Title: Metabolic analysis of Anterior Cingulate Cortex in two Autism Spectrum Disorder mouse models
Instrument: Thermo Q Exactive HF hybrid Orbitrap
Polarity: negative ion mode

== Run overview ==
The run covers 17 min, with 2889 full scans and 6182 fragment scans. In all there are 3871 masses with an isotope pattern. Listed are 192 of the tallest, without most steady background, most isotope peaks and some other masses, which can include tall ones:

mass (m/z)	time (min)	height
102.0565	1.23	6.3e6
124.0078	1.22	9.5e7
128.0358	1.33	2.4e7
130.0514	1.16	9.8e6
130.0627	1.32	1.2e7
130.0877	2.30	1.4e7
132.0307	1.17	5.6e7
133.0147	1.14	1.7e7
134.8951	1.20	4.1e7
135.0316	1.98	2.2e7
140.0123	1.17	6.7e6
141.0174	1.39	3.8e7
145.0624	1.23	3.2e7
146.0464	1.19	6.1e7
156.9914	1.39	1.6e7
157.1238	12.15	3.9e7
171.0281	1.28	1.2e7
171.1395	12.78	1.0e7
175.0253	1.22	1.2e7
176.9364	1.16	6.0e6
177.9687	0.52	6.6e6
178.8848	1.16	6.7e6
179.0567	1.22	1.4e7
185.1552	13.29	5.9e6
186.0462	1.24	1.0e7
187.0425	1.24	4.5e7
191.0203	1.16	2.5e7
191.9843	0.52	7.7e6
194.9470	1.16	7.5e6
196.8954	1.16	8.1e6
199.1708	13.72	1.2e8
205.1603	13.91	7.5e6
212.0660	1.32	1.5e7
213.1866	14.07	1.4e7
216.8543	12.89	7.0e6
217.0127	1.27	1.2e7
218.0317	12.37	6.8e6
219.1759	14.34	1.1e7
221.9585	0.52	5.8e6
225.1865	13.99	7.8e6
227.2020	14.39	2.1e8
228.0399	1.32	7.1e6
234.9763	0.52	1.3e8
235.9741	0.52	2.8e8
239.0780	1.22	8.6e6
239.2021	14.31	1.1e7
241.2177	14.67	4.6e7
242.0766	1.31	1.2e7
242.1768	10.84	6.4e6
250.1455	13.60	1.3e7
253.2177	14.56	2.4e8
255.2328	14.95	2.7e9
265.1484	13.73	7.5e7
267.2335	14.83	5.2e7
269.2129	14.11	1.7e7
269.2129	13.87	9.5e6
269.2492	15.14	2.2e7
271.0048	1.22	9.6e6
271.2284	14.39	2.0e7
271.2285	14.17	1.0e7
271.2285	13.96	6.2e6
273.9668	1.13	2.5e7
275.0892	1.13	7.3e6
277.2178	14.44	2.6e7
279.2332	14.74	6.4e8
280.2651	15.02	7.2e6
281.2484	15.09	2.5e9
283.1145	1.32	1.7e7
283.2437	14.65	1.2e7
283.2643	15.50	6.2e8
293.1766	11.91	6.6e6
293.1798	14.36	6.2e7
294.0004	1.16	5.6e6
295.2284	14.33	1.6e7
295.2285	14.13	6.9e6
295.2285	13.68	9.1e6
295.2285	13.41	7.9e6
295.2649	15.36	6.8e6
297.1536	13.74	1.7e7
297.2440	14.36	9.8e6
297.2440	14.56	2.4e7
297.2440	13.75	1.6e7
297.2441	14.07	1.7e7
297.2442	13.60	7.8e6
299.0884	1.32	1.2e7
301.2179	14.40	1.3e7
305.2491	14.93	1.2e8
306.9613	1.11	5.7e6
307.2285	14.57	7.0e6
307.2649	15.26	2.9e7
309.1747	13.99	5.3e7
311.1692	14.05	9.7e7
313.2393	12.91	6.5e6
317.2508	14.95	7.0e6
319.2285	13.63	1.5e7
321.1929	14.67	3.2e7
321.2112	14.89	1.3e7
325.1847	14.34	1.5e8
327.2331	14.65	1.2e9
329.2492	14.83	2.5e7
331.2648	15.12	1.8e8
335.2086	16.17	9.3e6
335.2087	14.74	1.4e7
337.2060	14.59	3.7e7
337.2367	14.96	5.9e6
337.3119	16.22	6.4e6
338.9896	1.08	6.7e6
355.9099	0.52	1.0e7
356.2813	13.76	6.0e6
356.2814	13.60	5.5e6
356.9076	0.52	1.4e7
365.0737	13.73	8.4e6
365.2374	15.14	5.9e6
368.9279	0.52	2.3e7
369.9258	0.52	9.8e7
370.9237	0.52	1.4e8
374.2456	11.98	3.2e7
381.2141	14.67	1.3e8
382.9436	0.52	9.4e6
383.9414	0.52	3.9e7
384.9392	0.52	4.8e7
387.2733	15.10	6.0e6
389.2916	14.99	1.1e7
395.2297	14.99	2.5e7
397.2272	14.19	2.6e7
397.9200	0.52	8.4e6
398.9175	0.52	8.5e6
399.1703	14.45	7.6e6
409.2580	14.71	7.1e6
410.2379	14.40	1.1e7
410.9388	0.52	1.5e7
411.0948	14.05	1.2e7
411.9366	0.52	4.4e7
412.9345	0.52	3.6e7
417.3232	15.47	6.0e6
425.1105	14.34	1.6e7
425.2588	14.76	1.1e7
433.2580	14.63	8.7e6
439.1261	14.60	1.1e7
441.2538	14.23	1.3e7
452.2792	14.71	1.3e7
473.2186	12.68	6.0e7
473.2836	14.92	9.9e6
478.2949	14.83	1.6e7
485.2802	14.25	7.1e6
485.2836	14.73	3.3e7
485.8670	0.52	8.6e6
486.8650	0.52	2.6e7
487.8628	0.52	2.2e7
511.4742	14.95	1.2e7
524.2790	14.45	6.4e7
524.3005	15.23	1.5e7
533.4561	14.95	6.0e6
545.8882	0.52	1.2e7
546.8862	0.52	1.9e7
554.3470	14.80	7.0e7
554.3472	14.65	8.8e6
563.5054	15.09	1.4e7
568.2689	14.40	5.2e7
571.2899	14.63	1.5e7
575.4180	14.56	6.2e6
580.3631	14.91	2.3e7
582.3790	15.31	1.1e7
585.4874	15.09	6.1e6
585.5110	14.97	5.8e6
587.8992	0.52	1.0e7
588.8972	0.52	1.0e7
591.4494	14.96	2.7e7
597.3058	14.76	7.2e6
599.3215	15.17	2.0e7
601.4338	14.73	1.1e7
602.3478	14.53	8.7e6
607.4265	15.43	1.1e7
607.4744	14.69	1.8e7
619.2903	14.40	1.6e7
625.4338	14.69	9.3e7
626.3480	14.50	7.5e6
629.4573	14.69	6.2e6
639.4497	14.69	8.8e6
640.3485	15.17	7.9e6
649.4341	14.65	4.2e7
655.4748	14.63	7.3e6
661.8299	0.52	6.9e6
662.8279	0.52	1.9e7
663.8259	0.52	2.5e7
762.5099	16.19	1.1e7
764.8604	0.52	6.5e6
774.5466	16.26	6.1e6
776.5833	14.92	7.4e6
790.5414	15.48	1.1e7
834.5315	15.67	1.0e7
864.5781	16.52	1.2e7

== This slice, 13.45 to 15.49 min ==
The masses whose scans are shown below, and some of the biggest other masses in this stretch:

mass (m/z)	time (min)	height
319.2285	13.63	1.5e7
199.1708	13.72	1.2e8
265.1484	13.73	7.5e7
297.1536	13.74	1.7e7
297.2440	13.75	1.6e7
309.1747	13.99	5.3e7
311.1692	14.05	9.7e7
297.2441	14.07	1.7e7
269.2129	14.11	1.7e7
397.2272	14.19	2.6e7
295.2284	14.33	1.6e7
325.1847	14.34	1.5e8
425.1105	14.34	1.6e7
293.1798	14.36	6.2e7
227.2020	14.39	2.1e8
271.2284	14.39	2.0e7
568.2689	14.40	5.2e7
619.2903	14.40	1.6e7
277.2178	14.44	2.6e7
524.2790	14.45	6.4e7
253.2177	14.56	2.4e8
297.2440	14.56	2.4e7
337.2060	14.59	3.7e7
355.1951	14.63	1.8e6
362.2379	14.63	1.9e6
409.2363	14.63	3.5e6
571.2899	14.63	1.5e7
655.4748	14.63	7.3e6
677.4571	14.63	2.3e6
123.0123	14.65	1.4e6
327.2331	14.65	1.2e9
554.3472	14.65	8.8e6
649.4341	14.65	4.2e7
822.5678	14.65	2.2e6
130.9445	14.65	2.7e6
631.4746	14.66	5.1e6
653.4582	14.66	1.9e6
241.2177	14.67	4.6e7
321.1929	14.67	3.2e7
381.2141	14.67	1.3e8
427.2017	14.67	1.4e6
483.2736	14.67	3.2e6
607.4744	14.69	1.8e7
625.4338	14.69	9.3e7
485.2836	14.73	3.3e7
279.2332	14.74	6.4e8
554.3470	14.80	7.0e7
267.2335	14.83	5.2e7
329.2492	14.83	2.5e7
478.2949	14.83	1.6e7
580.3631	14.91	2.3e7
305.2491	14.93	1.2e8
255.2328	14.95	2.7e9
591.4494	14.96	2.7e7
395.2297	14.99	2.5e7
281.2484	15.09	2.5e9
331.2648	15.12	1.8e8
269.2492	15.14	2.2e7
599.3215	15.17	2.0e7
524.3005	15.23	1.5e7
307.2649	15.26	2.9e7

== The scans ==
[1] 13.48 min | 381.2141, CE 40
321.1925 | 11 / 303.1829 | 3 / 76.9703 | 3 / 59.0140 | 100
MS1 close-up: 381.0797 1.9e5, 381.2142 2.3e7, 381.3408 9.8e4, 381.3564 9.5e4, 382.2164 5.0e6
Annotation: Formula only (level 4): ion C17H33O9-; adduct uncertain.
Peak assignments: m/z 321.1925 C15H29O7- loss of C2H4O2 | m/z 59.0140 C2H3O2-

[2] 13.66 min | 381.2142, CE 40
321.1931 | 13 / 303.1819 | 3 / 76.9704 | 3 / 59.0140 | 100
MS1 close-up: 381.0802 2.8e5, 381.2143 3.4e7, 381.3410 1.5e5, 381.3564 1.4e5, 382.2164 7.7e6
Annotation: Level 4: C17H33O9-.
Peak assignments: m/z 321.1931 C15H29O7- loss of C2H4O2 | m/z 59.0140 C2H3O2-

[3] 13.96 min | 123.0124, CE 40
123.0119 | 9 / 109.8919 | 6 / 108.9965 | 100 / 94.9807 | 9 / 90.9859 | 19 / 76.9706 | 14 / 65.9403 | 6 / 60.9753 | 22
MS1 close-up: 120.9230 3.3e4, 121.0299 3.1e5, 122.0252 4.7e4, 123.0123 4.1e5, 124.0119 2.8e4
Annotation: Ion formula probably C3H7O3S-.
Peak assignments: m/z 123.0119 C3H7O3S- (precursor) | m/z 108.9965 C2H5O3S- loss of CH2 | m/z 94.9807 CH3O3S- loss of C2H4 | m/z 90.9859 C2H3O2S- loss of CH4O | m/z 76.9706 CHO2S- loss of C2H6O | m/z 60.9753 CHOS- loss of C2H6O2

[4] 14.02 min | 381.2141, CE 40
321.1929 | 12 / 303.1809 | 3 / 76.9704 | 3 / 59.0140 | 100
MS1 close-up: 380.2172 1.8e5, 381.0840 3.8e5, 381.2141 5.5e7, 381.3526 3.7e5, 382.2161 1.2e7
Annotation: Formula candidates: C17H33O9-, score 0.79. If C17H33O9-: assigned ions: 321.1929 C15H29O7-, 59.0140 C2H3O2-. Neutral losses: C2H4O2 to 321.1929.

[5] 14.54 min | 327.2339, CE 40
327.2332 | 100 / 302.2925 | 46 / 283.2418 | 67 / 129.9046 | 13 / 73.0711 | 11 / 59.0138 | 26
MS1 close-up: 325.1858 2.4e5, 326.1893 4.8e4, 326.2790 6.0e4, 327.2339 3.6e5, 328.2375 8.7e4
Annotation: Ion formula probably C22H31O2-. May be an in-source fragment.

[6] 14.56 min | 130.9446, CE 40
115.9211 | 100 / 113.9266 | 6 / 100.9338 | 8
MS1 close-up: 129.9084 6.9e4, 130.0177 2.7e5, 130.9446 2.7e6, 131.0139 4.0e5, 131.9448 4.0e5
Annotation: Reads as inorganic or metal-containing ion.

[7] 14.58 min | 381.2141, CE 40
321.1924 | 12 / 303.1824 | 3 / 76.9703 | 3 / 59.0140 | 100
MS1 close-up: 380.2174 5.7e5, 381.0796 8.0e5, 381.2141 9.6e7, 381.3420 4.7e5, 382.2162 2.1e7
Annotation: Ion formula probably C17H33O9-. A better scan would help confirm this.
Peak assignments: m/z 321.1924 C15H29O7- loss of C2H4O2 | m/z 59.0140 C2H3O2-

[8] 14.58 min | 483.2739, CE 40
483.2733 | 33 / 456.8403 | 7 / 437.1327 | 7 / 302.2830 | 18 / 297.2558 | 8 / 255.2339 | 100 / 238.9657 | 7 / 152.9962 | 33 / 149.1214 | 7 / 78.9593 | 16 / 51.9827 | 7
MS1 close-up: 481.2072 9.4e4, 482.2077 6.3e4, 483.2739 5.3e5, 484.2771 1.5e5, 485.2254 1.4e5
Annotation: Probably LPG 16:0, C22H45O9P, as [M-H]-.
Peak assignments: m/z 483.2733 C22H44O9P- (precursor) | m/z 255.2339 C16H31O2- | m/z 152.9962 C3H6O5P- | m/z 78.9593 O3P-

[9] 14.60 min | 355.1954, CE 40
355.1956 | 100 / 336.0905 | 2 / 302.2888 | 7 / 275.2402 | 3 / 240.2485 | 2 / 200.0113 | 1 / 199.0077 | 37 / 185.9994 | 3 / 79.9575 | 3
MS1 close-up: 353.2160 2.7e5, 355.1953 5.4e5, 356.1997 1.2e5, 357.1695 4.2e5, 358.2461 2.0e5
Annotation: Likely formula C19H32O4S ([M-H]-, ion C19H31O4S-).
Peak assignments: m/z 355.1956 C19H31O4S- (precursor) | m/z 199.0077 C8H7O4S-

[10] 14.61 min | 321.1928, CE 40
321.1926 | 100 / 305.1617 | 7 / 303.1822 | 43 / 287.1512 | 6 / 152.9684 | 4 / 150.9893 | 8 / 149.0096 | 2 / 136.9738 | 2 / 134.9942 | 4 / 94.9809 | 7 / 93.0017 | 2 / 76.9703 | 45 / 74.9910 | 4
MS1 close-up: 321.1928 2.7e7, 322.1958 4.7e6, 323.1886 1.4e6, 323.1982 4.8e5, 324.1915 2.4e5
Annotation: This mass peaks at the same time as that of scan 1, which has this ion among its fragments, so it may be a piece broken off in the ion source. Without that clue: Ion formula probably C15H29O7-. This ion alone may not settle the call.
Peak assignments: m/z 321.1926 C15H29O7- (precursor) | m/z 305.1617 C14H25O7- loss of CH4 | m/z 303.1822 C15H27O6- loss of H2O | m/z 287.1512 C14H23O6- | m/z 149.0096 C4H5O6- | m/z 134.9942 C3H3O6-

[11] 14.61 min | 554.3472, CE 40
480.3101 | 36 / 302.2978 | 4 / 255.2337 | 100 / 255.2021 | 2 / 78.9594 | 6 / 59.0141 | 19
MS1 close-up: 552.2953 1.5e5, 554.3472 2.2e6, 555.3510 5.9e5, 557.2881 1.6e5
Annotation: Probably LPC 16:0, C24H50NO7P, as [M+CH3COO]-.
Peak assignments: m/z 480.3101 C23H47NO7P- loss of C3H6O2 | m/z 255.2337 C16H31O2- | m/z 78.9594 O3P- | m/z 59.0141 C2H3O2-

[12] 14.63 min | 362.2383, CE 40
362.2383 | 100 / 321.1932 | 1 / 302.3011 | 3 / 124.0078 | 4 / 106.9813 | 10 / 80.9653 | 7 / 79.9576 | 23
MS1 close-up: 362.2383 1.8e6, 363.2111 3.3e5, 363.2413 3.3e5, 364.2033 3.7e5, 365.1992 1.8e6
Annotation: [M-H]- of C18H37NO4S; probably Tau-C16:0, CCCCCCCCCCCCCCCC(=O)NCCS(=O)(=O)O or a near isomer.
Peak assignments: m/z 362.2383 C18H36NO4S- (precursor) | m/z 124.0078 C2H6NO3S- | m/z 106.9813 C2H3O3S- | m/z 80.9653 HO3S-

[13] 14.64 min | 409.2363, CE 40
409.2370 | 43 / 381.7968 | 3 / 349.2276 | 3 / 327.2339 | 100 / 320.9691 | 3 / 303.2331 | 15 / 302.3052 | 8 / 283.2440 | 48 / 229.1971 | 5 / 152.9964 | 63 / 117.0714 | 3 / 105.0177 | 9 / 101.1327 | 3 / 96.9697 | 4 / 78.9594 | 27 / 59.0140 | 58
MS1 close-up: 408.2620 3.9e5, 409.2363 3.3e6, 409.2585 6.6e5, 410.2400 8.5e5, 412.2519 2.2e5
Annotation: Appears at about the same time as scan 5, and together they fit one molecule, C22H32O2, as [M-H]- there and [M-H+CH3COONa]- here. Without that clue: Composition C19H38O7P-; not identified further. A better scan would help confirm this.

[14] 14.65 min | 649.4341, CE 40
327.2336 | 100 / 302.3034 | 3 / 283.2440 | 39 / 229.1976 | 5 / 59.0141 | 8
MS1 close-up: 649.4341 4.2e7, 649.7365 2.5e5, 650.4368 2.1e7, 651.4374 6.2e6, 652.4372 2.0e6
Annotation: Level 4: C37H62O9 | [M-H]-.
Peak assignments: m/z 327.2336 C22H31O2- | m/z 283.2440 C21H31- | m/z 229.1976 C17H25- | m/z 59.0141 C2H3O2-

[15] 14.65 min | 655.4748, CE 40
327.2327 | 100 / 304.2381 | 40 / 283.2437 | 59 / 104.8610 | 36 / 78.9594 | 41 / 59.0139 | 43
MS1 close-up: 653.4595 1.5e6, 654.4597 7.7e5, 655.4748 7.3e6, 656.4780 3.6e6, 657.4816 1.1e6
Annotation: Comes out with scan 5, and together they fit one molecule, C22H32O2, as [M-H]- there and [2M-H]- here. That would make the ion C44H63O4-.

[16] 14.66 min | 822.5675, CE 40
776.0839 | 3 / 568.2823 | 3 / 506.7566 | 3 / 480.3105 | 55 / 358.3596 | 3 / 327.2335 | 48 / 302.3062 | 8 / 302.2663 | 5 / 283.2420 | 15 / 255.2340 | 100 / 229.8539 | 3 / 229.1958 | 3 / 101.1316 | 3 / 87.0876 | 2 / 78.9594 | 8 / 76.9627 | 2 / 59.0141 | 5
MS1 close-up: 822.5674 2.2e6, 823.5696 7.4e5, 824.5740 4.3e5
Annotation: Ion formula probably C46H81NO9P-.
Peak assignments: m/z 480.3105 C23H47NO7P- | m/z 327.2335 C22H31O2- | m/z 255.2340 C16H31O2- | m/z 78.9594 O3P- | m/z 59.0141 C2H3O2-

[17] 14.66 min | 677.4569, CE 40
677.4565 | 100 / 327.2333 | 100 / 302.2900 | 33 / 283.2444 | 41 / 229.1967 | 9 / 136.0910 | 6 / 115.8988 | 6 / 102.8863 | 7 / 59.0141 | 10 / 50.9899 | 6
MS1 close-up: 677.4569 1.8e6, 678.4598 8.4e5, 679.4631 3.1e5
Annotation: Appears at about the same time as scan 5, and the two masses fit one molecule, C22H32O2, as [M-H]- there and [2M+Na-2H]- here. That would make the ion C44H62NaO4-.
Peak assignments: m/z 677.4565 C44H62NaO4- (precursor) | m/z 327.2333 C22H31O2- | m/z 283.2444 C21H31- | m/z 229.1967 C17H25- | m/z 59.0141 C2H3O2-

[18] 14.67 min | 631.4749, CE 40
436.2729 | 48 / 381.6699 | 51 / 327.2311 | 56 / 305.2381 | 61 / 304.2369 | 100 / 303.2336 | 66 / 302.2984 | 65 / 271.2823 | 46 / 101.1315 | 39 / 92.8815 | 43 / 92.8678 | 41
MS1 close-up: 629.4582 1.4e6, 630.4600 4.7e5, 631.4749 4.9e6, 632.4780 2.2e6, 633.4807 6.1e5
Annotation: Ion formula probably C42H63O4-. Some main peaks are unassigned, so the spectrum may be mixed.

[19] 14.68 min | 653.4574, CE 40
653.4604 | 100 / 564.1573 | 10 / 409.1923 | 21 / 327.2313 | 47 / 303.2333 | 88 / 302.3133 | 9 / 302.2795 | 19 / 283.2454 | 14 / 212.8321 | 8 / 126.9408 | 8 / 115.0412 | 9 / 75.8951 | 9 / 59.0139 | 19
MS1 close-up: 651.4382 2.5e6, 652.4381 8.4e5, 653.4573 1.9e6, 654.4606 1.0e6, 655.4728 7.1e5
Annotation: Ion formula probably C42H62NaO4-. This ion alone may not settle the call.
Peak assignments: m/z 653.4604 C42H62NaO4- (precursor) | m/z 327.2313 C20H32NaO2- | m/z 303.2333 C20H31O2- | m/z 115.0412 C5H7O3- | m/z 59.0139 C2H3O2-

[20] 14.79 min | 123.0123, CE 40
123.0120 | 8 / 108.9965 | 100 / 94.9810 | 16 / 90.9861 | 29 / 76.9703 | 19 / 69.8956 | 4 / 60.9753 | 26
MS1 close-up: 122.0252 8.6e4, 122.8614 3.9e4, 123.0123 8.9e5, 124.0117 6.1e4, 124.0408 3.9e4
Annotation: Ion formula probably C3H7O3S-.
Peak assignments: m/z 123.0120 C3H7O3S- (precursor) | m/z 108.9965 C2H5O3S- loss of CH2 | m/z 94.9810 CH3O3S- loss of C2H4 | m/z 90.9861 C2H3O2S- loss of CH4O | m/z 76.9703 CHO2S- loss of C2H6O | m/z 60.9753 CHOS- loss of C2H6O2

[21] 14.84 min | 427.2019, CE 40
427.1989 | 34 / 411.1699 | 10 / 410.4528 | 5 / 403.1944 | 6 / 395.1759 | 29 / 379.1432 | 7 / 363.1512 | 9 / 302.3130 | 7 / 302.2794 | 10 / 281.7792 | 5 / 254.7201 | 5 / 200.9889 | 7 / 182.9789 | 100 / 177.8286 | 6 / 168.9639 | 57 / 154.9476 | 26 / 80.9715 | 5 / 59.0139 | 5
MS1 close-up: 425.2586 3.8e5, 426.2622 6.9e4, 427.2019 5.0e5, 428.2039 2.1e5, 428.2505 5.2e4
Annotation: Neutral losses: CH4O to 395.1759.

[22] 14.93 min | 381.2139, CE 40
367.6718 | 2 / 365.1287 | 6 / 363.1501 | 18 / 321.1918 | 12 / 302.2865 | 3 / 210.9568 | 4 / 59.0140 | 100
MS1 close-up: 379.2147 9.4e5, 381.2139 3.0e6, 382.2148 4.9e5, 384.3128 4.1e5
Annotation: Ion formula probably C17H33O9-. A better scan would help confirm this.
Peak assignments: m/z 321.1918 C15H29O7- loss of C2H4O2 | m/z 59.0140 C2H3O2-

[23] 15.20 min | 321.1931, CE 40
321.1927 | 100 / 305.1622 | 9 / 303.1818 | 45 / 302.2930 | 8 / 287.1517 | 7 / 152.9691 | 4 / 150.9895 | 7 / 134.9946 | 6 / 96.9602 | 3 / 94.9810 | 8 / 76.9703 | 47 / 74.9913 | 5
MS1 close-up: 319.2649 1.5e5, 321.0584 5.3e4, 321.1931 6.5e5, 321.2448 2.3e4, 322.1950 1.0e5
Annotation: This mass peaks at the same time as that of scan 1, whose fragments include this mass, so it may be a piece formed before the scan. From this scan alone: Ion formula probably C15H29O7-. This ion alone may not settle the call.
Peak assignments: m/z 321.1927 C15H29O7- (precursor) | m/z 305.1622 C14H25O7- loss of CH4 | m/z 303.1818 C15H27O6- loss of H2O | m/z 287.1517 C14H23O6- | m/z 134.9946 C3H3O6-

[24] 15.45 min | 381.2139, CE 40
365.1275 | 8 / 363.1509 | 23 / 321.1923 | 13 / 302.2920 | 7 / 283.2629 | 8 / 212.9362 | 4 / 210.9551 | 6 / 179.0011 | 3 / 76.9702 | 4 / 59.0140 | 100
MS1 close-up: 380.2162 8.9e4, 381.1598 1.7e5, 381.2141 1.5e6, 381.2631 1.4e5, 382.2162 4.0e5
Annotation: Formula candidates: C17H33O9-, score 0.61. If C17H33O9-: fragments: 321.1923 C15H29O7-, 59.0140 C2H3O2-. Neutral losses: C2H4O2 to 321.1923.

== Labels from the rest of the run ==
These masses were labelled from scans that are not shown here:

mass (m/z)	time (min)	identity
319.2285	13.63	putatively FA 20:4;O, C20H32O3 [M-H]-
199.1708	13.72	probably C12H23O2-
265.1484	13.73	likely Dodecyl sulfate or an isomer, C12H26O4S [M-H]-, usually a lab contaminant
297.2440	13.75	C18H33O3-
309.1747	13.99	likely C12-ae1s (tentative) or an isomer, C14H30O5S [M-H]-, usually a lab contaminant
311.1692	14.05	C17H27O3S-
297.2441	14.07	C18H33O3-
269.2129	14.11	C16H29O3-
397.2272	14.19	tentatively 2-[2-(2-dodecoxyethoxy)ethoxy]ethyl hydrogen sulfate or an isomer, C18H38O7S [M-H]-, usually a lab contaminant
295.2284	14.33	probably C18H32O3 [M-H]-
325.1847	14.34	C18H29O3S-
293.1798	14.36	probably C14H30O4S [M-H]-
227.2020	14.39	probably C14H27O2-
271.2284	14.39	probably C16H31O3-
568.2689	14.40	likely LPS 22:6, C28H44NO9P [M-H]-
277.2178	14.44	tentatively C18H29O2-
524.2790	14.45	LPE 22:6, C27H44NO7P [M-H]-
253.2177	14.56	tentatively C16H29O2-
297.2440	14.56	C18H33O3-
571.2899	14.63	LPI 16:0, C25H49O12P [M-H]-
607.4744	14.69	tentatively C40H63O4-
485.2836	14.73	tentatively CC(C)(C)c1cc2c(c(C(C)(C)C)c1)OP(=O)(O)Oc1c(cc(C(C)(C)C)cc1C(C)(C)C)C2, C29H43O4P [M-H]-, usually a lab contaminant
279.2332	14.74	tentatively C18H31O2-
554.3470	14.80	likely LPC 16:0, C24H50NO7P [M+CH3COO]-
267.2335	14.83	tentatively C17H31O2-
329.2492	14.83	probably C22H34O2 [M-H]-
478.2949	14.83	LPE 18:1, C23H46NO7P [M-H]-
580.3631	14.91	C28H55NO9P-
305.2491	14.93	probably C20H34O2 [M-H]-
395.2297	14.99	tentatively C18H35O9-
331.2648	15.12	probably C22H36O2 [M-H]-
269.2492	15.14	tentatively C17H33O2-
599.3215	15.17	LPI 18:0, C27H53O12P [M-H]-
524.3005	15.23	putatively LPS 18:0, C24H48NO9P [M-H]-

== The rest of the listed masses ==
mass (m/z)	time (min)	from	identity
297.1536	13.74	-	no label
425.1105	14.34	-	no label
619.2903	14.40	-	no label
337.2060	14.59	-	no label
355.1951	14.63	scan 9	probably C19H32O4S [M-H]-
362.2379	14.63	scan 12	likely Tau-C16:0 or an isomer, C18H37NO4S [M-H]-
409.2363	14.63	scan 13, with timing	probably C19H38O7P-, though it may just be [M-H+CH3COONa]- of the molecule that gives 327.2331 (tentatively C22H32O2)
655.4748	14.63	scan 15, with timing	probably [2M-H]- of the molecule that gives 327.2331 (tentatively C22H32O2)
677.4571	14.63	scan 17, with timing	probably [2M+Na-2H]- of the molecule that gives 327.2331 (tentatively C22H32O2)
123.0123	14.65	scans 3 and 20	tentatively C3H7O3S-
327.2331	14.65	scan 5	tentatively C22H31O2-, which with 655.4748 and 677.4571 fits [M-H]- of C22H32O2
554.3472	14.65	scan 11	likely LPC 16:0, C24H50NO7P [M+CH3COO]-
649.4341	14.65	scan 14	probably C37H62O9 [M-H]-
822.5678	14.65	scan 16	tentatively C46H81NO9P-
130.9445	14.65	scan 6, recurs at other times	probably an inorganic or metal-containing ion (perhaps background, or a peak's tail)
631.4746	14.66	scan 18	tentatively C42H63O4- (the spectrum may be mixed)
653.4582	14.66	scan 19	tentatively C42H62NaO4-
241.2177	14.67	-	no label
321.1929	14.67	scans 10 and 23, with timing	C15H29O7-, probably an in-source fragment of the molecule that gives 381.2141 (C17H33O9-)
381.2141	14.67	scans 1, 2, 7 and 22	C17H33O9-
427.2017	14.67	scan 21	no label
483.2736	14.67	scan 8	likely LPG 16:0, C22H45O9P [M-H]-
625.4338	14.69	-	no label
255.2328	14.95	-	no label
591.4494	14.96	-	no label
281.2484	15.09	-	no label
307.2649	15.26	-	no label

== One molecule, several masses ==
- At 14.65 min, 3 masses probably come from one molecule, C22H32O2: 327.2331 [M-H]-, 655.4748 [2M-H]- and 677.4571 [2M+Na-2H]-.